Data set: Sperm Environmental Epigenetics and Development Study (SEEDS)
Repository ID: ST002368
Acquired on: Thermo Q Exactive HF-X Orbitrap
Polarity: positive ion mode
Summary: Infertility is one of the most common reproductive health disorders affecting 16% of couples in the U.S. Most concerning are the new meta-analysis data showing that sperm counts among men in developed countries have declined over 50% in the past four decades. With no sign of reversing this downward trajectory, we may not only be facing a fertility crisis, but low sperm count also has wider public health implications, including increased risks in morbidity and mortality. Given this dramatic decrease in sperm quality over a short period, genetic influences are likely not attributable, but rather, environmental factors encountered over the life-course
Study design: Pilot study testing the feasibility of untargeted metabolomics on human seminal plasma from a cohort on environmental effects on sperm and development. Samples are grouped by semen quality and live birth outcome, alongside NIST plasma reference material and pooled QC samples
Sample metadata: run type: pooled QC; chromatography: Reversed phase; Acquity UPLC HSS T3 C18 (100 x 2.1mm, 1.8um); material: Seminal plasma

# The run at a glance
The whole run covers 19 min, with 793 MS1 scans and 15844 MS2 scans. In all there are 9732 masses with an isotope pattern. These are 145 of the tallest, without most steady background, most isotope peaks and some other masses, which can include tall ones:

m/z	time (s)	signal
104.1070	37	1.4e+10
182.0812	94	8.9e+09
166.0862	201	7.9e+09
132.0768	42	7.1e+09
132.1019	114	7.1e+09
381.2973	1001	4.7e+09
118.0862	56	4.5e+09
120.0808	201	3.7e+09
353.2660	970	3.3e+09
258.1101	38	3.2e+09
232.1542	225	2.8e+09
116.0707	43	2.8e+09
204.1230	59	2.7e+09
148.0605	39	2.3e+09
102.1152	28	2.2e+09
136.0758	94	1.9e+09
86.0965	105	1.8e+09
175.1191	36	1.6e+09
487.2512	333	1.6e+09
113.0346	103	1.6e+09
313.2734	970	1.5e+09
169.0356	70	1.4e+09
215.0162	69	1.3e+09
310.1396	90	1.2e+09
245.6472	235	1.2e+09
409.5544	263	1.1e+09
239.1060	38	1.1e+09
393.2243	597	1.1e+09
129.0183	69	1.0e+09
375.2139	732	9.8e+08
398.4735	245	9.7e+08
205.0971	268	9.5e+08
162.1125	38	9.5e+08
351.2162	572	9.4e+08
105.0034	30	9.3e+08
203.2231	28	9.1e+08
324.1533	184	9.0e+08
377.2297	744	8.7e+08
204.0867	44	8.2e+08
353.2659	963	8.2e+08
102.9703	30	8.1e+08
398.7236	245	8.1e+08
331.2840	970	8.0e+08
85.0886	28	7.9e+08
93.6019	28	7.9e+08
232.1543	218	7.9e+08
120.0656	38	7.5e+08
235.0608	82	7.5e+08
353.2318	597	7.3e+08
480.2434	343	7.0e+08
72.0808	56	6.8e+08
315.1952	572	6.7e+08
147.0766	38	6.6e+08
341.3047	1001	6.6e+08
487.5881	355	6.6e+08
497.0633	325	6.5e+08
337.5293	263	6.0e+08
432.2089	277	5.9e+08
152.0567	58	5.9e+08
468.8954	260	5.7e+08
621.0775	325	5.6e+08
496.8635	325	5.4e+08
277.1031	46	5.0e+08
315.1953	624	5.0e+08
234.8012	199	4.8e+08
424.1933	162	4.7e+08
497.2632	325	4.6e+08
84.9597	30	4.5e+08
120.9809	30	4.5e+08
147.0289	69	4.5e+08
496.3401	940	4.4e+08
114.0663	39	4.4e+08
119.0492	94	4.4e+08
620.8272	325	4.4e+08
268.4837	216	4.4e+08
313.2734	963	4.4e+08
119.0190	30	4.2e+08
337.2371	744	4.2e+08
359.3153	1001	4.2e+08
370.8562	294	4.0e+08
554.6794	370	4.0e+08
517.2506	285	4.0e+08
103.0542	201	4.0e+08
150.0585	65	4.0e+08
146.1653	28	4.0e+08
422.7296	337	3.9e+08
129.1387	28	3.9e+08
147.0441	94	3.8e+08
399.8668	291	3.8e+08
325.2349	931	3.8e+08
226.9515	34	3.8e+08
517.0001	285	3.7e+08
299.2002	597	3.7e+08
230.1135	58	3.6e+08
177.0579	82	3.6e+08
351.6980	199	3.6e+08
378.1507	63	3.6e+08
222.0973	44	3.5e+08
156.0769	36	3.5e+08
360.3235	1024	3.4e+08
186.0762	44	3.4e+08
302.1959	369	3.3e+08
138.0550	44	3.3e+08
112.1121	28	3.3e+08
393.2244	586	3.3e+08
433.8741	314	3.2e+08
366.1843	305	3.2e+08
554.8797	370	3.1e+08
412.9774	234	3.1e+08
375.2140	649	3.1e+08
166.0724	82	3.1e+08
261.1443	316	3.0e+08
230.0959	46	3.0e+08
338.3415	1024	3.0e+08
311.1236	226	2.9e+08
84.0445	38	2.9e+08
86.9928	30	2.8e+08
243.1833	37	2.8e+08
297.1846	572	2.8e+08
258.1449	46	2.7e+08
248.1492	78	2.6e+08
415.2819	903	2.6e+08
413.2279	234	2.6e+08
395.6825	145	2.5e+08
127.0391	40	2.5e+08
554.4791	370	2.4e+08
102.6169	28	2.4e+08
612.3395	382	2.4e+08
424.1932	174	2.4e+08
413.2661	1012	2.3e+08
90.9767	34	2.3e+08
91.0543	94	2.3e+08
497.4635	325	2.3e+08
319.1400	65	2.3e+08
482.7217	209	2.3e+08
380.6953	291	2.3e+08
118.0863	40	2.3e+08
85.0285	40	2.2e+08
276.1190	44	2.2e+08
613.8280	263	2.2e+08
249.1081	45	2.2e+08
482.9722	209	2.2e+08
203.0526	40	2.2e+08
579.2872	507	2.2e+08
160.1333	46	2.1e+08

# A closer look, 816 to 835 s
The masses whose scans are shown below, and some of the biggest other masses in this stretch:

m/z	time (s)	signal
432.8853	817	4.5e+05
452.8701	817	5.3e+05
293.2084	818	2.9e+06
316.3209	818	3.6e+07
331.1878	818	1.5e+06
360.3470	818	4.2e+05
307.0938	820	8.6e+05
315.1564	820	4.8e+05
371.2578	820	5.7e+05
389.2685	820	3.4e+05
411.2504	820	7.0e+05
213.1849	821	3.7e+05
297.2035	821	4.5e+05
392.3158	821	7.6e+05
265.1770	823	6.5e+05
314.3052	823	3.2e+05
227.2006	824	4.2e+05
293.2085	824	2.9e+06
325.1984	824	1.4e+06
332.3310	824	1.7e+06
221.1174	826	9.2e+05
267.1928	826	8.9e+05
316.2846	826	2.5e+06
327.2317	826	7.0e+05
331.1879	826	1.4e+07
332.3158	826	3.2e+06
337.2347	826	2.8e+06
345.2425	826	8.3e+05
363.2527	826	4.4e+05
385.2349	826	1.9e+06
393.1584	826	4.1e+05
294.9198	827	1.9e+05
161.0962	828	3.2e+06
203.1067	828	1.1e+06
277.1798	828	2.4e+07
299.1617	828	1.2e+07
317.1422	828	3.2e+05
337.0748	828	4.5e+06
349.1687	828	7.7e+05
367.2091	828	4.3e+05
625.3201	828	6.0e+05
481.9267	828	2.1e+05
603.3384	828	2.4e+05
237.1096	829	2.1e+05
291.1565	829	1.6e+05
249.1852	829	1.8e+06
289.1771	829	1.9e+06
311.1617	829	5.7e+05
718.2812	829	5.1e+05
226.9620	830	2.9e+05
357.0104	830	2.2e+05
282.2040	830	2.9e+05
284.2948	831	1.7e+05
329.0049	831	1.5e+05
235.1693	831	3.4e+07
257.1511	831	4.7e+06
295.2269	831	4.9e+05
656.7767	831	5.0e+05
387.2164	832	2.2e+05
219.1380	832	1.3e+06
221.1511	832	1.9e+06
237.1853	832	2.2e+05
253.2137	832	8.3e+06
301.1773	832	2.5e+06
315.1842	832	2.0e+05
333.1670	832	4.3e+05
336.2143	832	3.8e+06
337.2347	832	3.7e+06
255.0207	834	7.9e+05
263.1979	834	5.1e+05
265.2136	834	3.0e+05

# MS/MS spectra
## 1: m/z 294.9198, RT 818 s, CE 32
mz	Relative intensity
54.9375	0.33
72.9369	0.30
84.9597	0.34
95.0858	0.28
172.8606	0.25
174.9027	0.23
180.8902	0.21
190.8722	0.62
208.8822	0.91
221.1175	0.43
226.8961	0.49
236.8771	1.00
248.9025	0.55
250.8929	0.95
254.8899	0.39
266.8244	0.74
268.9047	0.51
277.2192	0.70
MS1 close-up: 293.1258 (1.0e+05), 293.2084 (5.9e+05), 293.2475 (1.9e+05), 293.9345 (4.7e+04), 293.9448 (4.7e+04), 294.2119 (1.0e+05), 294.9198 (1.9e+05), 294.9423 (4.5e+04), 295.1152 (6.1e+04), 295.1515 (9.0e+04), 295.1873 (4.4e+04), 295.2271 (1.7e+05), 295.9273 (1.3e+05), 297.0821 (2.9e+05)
Likely inorganic or metal-containing ion. The spectrum may be mixed.

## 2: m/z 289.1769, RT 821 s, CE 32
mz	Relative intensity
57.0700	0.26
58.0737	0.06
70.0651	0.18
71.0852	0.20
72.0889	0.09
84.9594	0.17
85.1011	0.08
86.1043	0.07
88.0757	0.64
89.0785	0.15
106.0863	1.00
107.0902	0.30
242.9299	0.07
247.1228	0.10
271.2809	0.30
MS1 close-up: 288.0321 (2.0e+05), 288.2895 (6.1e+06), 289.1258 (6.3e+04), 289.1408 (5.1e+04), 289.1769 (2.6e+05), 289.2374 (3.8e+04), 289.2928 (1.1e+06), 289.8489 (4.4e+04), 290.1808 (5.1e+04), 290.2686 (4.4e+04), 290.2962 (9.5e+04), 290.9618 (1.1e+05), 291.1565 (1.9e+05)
Fragments with one fitting formula: 106.0863 C4H12NO2+, 88.0757 C4H10NO+, 85.1011 C6H13+, 71.0852 C5H11+, 70.0651 C4H8N+, 57.0700 C4H9+. The spectrum may be mixed.

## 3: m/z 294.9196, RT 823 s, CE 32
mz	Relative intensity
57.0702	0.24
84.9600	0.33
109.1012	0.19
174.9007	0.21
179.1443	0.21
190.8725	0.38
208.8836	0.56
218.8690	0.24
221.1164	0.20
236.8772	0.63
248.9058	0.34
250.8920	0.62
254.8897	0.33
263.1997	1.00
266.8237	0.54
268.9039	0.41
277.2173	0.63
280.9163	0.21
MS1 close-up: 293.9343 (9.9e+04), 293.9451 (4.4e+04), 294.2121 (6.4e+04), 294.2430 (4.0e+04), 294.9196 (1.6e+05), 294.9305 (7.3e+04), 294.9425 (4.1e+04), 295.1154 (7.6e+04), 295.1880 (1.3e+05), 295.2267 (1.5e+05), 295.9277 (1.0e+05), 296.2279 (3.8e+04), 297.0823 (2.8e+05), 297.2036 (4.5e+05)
Likely inorganic or metal-containing ion. A better scan would help confirm this. The spectrum may be mixed.

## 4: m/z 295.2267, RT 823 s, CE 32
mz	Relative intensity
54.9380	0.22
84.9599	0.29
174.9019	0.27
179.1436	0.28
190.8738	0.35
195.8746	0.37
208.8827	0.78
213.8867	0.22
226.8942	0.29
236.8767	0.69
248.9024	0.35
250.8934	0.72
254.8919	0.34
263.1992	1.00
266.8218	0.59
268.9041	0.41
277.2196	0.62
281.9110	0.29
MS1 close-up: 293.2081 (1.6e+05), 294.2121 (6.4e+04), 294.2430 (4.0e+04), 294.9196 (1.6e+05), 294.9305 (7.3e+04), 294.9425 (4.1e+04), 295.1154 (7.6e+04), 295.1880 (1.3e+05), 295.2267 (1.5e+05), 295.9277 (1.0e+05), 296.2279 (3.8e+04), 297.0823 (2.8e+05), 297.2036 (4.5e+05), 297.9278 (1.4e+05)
Unknown. The spectrum may be mixed.

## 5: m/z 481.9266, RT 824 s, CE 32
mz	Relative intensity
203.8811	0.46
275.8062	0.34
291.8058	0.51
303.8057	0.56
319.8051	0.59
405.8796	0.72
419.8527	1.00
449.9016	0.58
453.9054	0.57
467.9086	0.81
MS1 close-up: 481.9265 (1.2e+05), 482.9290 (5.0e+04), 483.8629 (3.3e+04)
Likely inorganic or metal-containing ion.

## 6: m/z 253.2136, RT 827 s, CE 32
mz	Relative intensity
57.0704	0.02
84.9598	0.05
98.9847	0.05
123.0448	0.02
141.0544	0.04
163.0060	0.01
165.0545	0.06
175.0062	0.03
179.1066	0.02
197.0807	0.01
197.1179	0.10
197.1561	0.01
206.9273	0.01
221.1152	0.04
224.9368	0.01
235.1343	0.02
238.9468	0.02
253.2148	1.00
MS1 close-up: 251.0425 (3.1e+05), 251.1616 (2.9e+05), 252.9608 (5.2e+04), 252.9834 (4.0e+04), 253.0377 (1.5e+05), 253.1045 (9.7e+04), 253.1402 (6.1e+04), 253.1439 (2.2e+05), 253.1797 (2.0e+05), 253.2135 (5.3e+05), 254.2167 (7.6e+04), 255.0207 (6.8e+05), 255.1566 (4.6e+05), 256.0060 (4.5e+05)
Fragments with one fitting formula: 57.0704 C4H9+. The spectrum may be mixed.

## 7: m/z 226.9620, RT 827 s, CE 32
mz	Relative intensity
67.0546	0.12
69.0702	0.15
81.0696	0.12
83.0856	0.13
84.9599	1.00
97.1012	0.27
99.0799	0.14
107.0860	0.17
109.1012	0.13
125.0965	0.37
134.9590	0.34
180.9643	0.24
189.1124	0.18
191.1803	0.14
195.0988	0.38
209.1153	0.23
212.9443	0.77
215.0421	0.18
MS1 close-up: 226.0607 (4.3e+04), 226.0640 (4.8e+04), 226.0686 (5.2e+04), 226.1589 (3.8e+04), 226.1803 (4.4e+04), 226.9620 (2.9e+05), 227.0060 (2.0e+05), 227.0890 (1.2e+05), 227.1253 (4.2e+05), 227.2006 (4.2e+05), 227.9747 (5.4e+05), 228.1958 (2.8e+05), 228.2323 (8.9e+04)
No annotation. The spectrum may be mixed.

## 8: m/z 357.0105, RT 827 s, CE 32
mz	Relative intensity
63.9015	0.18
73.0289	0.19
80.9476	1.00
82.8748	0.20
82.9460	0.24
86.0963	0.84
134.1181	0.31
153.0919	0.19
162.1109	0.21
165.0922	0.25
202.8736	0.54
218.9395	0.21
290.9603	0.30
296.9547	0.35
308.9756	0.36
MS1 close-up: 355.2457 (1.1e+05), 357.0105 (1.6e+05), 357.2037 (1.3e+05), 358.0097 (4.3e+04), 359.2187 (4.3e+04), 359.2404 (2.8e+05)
Likely inorganic or metal-containing ion.

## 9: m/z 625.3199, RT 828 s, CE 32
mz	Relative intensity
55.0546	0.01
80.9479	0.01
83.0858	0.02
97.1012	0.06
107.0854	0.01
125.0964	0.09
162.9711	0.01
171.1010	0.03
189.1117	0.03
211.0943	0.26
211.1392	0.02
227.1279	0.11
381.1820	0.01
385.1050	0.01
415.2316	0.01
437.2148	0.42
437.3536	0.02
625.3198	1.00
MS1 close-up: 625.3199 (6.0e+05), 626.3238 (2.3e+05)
Ion formula probably C30H50NaO12+.
Fragment ions:
m/z 83.0858 C6H11+
m/z 97.1012 C7H13+
m/z 125.0964 C8H13O+
m/z 171.1010 C9H15O3+
m/z 189.1117 C9H17O4+
m/z 211.0943 C9H16NaO4+
m/z 227.1279 C12H19O4+
m/z 437.2148 C21H34NaO8+
m/z 625.3198 C30H50NaO12+ precursor

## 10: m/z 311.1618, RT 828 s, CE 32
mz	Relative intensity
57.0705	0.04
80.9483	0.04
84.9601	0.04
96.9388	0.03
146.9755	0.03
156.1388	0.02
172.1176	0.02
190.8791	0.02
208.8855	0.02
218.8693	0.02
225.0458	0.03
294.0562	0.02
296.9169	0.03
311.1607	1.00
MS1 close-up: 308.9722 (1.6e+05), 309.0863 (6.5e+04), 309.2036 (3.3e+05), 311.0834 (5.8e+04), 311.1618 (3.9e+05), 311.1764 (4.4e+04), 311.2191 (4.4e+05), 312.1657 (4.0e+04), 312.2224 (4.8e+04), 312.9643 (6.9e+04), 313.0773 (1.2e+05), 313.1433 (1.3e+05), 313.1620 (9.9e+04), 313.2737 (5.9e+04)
The ion is C18H24NaO3+. This ion alone may not settle the call. The spectrum may be mixed.

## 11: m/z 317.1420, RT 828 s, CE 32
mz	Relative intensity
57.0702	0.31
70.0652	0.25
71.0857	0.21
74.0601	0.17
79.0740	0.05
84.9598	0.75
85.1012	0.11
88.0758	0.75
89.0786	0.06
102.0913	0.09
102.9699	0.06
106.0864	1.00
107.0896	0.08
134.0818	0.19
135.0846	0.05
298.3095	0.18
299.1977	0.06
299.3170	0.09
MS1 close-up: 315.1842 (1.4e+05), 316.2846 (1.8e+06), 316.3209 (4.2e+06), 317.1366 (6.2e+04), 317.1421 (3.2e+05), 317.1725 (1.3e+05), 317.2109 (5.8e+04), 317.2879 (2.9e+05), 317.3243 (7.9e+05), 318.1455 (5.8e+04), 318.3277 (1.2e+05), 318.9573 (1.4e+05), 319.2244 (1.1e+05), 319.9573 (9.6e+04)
Fragments with one fitting formula: 134.0818 C5H12NO3+, 106.0864 C4H12NO2+, 102.0913 C5H12NO+, 88.0758 C4H10NO+, 85.1012 C6H13+, 74.0601 C3H8NO+, 71.0857 C5H11+, 70.0652 C4H8N+, 57.0702 C4H9+. The spectrum may be mixed.

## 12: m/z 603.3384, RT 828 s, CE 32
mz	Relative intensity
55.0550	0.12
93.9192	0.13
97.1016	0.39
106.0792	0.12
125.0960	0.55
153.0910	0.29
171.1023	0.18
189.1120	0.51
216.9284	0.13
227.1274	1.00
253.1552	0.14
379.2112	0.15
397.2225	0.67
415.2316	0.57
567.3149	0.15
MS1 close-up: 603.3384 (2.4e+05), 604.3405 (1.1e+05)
Ion formula probably C30H51O12+.
Fragment ions:
m/z 55.0550 C4H7+
m/z 97.1016 C7H13+
m/z 125.0960 C8H13O+
m/z 153.0910 C9H13O2+
m/z 171.1023 C9H15O3+
m/z 189.1120 C9H17O4+
m/z 227.1274 C12H19O4+
m/z 379.2112 C21H31O6+
m/z 397.2225 C21H33O7+
m/z 415.2316 C21H35O8+
m/z 567.3149 C30H47O10+ loss of 2 H2O

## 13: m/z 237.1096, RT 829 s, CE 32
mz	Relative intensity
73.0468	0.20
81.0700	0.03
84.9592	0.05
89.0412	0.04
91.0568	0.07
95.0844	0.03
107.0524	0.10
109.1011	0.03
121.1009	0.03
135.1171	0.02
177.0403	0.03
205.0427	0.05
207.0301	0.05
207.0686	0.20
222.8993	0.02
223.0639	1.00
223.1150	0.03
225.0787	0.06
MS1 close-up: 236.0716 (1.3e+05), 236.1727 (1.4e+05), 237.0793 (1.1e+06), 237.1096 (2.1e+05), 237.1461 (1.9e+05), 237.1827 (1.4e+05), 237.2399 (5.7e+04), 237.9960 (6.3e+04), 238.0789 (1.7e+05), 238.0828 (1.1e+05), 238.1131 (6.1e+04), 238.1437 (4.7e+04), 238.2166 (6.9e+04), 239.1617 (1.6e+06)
Likely siloxane background ion. The spectrum may be mixed.

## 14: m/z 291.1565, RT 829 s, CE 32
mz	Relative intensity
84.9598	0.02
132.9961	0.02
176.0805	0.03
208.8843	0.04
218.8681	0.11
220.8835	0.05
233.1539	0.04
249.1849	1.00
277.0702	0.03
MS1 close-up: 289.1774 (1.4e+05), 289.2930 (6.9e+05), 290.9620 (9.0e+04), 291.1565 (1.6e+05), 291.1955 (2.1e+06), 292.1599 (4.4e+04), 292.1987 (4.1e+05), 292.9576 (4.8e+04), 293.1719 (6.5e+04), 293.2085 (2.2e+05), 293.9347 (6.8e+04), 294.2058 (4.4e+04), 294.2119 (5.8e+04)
Likely inorganic or metal-containing ion. A better scan would help confirm this. The spectrum may be mixed.

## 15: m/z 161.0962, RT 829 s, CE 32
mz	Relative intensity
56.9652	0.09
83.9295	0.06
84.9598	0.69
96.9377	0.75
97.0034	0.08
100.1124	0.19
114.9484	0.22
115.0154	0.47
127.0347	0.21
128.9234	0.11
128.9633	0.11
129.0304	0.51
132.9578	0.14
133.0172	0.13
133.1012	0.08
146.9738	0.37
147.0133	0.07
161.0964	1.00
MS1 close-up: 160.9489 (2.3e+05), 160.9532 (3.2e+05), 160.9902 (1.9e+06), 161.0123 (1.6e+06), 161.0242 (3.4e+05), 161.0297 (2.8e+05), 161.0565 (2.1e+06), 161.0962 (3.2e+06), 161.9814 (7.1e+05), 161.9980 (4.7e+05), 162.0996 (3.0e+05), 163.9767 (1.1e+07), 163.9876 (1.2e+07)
Ion formula probably C11H13O+. May be an in-source fragment. Much of the strong signal is not assigned to this ion. The spectrum may be mixed.

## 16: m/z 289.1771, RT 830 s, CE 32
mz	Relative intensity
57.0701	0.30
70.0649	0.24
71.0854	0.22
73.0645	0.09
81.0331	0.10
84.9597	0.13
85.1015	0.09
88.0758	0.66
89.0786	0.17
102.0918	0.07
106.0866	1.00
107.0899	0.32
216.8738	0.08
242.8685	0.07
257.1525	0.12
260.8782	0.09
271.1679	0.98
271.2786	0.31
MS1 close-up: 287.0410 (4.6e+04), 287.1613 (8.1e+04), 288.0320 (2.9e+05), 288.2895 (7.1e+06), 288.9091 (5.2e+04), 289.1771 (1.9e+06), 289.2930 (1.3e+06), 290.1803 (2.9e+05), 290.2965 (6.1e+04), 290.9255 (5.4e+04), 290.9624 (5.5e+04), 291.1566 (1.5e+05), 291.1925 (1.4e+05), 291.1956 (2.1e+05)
Fragments with one fitting formula: 106.0866 C4H12NO2+, 102.0918 C5H12NO+, 88.0758 C4H10NO+, 85.1015 C6H13+, 81.0331 C5H5O+, 73.0645 C4H9O+, 71.0854 C5H11+, 70.0649 C4H8N+, 57.0701 C4H9+.

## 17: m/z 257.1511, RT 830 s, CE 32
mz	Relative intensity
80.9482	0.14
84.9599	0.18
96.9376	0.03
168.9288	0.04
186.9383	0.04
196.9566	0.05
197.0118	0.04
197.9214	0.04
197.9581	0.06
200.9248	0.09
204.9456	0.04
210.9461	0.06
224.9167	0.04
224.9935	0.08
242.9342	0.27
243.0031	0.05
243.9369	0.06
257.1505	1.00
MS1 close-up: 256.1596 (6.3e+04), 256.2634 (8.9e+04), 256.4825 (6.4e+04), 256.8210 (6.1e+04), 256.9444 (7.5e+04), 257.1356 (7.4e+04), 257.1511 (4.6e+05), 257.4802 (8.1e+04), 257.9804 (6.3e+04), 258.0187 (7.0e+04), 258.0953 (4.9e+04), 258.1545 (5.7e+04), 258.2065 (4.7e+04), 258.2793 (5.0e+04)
The ion is C15H22NaO2+. This ion alone may not settle the call.

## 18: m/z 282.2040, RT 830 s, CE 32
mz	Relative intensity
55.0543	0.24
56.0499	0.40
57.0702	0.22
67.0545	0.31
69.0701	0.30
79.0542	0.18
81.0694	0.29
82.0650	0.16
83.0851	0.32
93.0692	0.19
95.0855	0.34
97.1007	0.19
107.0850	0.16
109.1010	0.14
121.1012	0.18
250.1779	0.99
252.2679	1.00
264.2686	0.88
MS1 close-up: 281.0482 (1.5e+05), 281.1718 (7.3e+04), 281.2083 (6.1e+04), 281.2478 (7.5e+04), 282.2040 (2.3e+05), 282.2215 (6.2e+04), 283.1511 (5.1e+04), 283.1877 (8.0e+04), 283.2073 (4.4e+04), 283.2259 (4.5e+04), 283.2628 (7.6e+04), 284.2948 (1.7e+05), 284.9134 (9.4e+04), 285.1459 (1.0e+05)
Neutral losses: CH4O to 250.1779. Fragments with one fitting formula: 97.1007 C7H13+, 83.0851 C6H11+, 82.0650 C5H8N+, 81.0694 C6H9+, 79.0542 C6H7+, 69.0701 C5H9+, 67.0545 C5H7+, 57.0702 C4H9+, 56.0499 C3H6N+, 55.0543 C4H7+.

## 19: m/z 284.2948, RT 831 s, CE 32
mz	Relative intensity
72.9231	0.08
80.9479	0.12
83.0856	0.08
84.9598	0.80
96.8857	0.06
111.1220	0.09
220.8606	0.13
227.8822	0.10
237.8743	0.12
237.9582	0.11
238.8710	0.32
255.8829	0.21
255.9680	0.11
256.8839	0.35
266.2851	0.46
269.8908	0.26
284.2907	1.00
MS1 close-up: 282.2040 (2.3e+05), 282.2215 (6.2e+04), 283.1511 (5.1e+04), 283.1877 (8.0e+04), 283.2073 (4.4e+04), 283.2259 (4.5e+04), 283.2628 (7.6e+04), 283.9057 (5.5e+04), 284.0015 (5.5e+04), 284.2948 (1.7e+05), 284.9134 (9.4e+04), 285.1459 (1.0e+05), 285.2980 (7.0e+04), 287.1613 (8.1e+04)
Neutral losses: H2O to 266.2851. Fragments with one fitting formula: 83.0856 C6H11+. The spectrum may be mixed.

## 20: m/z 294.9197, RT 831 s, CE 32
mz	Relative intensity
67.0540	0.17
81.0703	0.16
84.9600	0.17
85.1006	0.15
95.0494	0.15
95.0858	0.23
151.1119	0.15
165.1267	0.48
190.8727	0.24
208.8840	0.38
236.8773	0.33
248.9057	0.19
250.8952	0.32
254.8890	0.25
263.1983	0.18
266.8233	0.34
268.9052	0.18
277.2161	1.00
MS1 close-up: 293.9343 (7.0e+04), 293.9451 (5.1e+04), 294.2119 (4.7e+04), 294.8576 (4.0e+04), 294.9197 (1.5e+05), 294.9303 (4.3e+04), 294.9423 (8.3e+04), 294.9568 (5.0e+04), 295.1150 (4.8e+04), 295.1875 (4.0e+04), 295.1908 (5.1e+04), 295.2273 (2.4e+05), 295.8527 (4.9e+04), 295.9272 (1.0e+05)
Likely inorganic or metal-containing ion. A better scan would help confirm this. The spectrum may be mixed.

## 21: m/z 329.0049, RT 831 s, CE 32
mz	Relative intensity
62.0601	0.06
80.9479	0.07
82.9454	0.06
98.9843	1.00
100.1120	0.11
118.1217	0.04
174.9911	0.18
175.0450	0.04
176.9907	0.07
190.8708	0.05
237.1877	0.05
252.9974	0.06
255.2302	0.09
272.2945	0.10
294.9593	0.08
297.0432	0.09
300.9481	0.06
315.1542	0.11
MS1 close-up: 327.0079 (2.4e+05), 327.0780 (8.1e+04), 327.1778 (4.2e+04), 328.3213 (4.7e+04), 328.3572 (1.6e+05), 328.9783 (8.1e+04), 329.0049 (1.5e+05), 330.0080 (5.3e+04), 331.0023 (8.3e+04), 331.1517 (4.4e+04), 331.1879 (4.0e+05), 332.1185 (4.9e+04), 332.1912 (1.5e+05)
Ion formula probably C9H19Cl3O4P+. What was isolated is the M+2 isotope of that ion. The spectrum may be mixed.

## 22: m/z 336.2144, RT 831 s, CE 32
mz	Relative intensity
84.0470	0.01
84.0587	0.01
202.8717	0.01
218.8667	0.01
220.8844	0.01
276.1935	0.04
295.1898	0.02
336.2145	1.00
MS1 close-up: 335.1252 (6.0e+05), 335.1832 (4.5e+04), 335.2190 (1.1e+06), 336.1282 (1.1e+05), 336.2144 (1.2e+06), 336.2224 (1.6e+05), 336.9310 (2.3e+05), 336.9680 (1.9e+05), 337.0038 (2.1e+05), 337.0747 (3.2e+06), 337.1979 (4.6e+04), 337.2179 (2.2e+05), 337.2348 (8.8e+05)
Ion formula probably C17H31NNaO4+.
Fragment ions:
m/z 276.1935 C15H27NNaO2+ loss of C2H4O2
m/z 295.1898 C17H27O4+
m/z 336.2145 C17H31NNaO4+ precursor

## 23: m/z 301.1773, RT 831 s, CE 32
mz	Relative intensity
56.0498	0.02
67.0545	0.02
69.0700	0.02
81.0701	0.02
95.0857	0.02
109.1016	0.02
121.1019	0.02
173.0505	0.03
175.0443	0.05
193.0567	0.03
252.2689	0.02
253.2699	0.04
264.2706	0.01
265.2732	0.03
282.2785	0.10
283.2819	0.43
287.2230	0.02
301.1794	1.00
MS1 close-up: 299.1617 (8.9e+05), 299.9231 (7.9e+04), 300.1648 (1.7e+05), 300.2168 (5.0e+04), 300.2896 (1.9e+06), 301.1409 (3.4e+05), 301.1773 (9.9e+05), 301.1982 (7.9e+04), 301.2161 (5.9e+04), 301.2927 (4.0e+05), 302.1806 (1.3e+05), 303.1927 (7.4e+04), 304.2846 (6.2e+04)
The ion is C17H26NaO3+. This ion alone may not settle the call.

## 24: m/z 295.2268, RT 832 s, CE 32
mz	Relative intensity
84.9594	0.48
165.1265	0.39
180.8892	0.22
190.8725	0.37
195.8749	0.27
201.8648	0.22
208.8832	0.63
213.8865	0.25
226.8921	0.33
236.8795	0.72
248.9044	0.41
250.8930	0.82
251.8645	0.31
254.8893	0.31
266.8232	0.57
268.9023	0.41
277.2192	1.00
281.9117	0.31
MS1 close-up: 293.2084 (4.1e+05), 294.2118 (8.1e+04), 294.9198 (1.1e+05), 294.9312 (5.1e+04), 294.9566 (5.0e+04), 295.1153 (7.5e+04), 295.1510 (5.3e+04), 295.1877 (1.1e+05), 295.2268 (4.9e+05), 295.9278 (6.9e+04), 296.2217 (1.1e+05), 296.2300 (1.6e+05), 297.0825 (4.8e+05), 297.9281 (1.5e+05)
No annotation. The spectrum may be mixed.

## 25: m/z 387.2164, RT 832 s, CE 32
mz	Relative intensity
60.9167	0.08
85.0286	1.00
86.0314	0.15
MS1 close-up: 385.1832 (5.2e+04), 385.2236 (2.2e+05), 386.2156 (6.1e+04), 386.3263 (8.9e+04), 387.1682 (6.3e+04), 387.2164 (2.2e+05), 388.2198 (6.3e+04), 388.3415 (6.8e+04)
Ion formula probably C23H31O5+.
Fragment ions:
m/z 85.0286 C4H5O2+
Possible structures for C23H30O5 [M+H]+ (probability):
CC(=O)CC(=O)C1(O)C(O)CC2C3CCC4=CC(=O)CCC4(C)C3=CCC21C (0.09)
CC(=O)CC(=O)C1(O)CCC2C3CCC4=CC(=O)C=CC4(C)C3C(O)CC21C (0.03)
other (0.88)

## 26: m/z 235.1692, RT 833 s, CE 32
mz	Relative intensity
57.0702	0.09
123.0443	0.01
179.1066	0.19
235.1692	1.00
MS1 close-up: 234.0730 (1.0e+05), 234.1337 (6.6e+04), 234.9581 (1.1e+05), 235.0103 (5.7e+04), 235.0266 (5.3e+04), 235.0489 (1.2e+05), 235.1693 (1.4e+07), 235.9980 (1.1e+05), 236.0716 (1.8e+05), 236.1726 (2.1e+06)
Likely 3,5-Ditert-butyl-4-hydroxybenzaldehyde, CC(C)(C)c1cc(C=O)cc(C(C)(C)C)c1O (C15H22O2, [M+H]+).
Fragment ions:
m/z 57.0702 C4H9+ (*C(C)(C)C)
m/z 123.0443 C7H7O2+
m/z 179.1066 C11H15O2+ (*c1cc(C=O)cc(C(C)(C)C)c1O)
m/z 235.1692 C15H23O2+ precursor
Possible structures for C15H22O2 [M+H]+ (probability):
3,5-Ditert-butyl-4-hydroxybenzaldehyde, CC(C)(C)c1cc(C=O)cc(C(C)(C)C)c1O (0.88)
3,5-Di-tert-butylsalicylaldehyde, CC(C)(C)c1cc(C=O)c(O)c(C(C)(C)C)c1 (0.06)
other (0.06)

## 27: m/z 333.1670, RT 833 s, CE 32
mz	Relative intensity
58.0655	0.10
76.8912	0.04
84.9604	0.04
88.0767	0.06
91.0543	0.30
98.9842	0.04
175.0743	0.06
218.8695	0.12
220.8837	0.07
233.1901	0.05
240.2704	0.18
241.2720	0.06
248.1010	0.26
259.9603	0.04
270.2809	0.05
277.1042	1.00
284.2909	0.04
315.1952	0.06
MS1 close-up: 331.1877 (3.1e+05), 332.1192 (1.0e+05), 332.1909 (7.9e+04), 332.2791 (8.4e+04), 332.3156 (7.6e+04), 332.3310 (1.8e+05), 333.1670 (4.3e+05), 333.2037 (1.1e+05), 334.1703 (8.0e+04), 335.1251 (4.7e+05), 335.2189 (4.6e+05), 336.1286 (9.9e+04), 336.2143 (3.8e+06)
Neutral losses: C4H8 to 277.1042. Fragments with one fitting formula: 91.0543 C7H7+, 58.0655 C3H8N+.

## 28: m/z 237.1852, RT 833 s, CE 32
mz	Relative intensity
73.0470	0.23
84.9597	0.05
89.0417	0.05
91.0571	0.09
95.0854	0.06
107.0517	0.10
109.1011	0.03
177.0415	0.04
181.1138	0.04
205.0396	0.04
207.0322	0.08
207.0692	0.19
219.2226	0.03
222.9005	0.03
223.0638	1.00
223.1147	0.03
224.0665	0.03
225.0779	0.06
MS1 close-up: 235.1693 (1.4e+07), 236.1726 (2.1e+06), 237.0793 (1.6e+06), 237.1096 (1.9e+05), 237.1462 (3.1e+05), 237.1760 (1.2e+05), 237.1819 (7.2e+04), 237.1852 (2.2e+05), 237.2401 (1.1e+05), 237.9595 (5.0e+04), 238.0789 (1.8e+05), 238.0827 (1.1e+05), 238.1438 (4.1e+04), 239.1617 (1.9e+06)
Likely siloxane background ion. The spectrum may be mixed.

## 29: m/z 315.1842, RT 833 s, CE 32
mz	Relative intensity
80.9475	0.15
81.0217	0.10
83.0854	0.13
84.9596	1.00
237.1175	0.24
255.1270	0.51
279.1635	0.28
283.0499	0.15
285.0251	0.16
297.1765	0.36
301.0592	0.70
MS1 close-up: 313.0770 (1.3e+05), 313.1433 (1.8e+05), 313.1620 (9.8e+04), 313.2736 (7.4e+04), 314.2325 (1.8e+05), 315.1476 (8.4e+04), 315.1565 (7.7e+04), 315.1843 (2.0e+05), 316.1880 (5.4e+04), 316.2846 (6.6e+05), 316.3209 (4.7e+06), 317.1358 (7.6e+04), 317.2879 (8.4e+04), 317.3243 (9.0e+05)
Neutral losses: 2 H2O to 279.1635. Fragments with one fitting formula: 83.0854 C6H11+.

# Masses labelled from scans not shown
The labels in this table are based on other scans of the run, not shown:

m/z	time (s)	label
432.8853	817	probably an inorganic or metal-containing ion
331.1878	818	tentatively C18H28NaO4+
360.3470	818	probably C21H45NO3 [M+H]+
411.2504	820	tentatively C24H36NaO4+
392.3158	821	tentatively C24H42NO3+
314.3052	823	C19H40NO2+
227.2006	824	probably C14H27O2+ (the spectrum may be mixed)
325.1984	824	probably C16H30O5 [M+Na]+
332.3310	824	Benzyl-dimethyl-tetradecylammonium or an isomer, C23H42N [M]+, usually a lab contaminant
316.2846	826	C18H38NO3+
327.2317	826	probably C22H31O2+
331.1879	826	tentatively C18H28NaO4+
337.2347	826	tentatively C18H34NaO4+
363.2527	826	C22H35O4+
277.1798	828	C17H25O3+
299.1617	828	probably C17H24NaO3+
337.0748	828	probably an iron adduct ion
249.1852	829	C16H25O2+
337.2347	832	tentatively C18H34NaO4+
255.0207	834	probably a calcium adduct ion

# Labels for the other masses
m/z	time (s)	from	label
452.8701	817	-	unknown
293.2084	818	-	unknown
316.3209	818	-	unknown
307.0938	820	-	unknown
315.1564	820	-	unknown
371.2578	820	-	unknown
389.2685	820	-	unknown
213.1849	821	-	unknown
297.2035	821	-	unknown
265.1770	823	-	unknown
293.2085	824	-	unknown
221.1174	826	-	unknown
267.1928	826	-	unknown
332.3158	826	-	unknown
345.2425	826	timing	probably [M+H-H2O]+ of the molecule that gives 363.2527 (C22H34O4)
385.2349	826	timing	probably [M+Na]+ of the molecule that gives 363.2527 (C22H34O4)
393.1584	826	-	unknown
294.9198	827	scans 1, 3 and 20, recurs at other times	probably an inorganic or metal-containing ion (perhaps background, or a peak's tail)
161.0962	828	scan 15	tentatively C11H13O+ (the spectrum may be mixed)
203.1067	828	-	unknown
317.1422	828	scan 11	unknown
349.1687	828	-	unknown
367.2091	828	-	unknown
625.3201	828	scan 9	tentatively C30H50NaO12+
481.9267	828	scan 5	probably an inorganic or metal-containing ion
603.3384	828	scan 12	tentatively C30H51O12+
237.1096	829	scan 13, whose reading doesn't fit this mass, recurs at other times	unknown (perhaps background, or a peak's tail)
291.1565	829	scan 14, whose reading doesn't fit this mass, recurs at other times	unknown (perhaps background, or a peak's tail)
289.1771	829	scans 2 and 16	unknown
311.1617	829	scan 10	probably C18H24NaO3+ (the spectrum may be mixed)
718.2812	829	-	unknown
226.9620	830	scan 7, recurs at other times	unknown (perhaps background, or a peak's tail)
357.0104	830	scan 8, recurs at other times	probably an inorganic or metal-containing ion (perhaps background, or a peak's tail)
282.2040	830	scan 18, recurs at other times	unknown (perhaps background, or a peak's tail)
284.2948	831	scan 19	unknown
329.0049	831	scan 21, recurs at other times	perhaps an isotope peak of C9H19Cl3O4P+ (perhaps background, or a peak's tail)
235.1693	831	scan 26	likely 3,5-Ditert-butyl-4-hydroxybenzaldehyde, C15H22O2 [M+H]+, usually a lab contaminant
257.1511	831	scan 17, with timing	probably [M+Na]+ of the molecule that gives 235.1693 (likely 3,5-Ditert-butyl-4-hydroxybenzaldehyde), usually a lab contaminant
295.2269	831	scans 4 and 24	unknown
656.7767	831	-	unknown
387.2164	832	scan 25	tentatively C23H31O5+
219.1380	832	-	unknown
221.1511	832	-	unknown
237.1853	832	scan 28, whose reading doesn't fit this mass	unknown
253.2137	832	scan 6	unknown
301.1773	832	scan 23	probably C17H26NaO3+
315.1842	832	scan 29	unknown
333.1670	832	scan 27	unknown
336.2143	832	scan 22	tentatively C17H31NNaO4+
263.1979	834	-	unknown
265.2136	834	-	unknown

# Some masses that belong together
- At 826 s, 3 masses probably come from one molecule, C22H34O4: 363.2527 [M+H]+, 385.2349 [M+Na]+ and 345.2425 [M+H-H2O]+.
- At 831 s, 2 masses probably come from one molecule, likely 3,5-Ditert-butyl-4-hydroxybenzaldehyde (C15H22O2), usually a lab contaminant: 235.1693 [M+H]+ and 257.1511 [M+Na]+.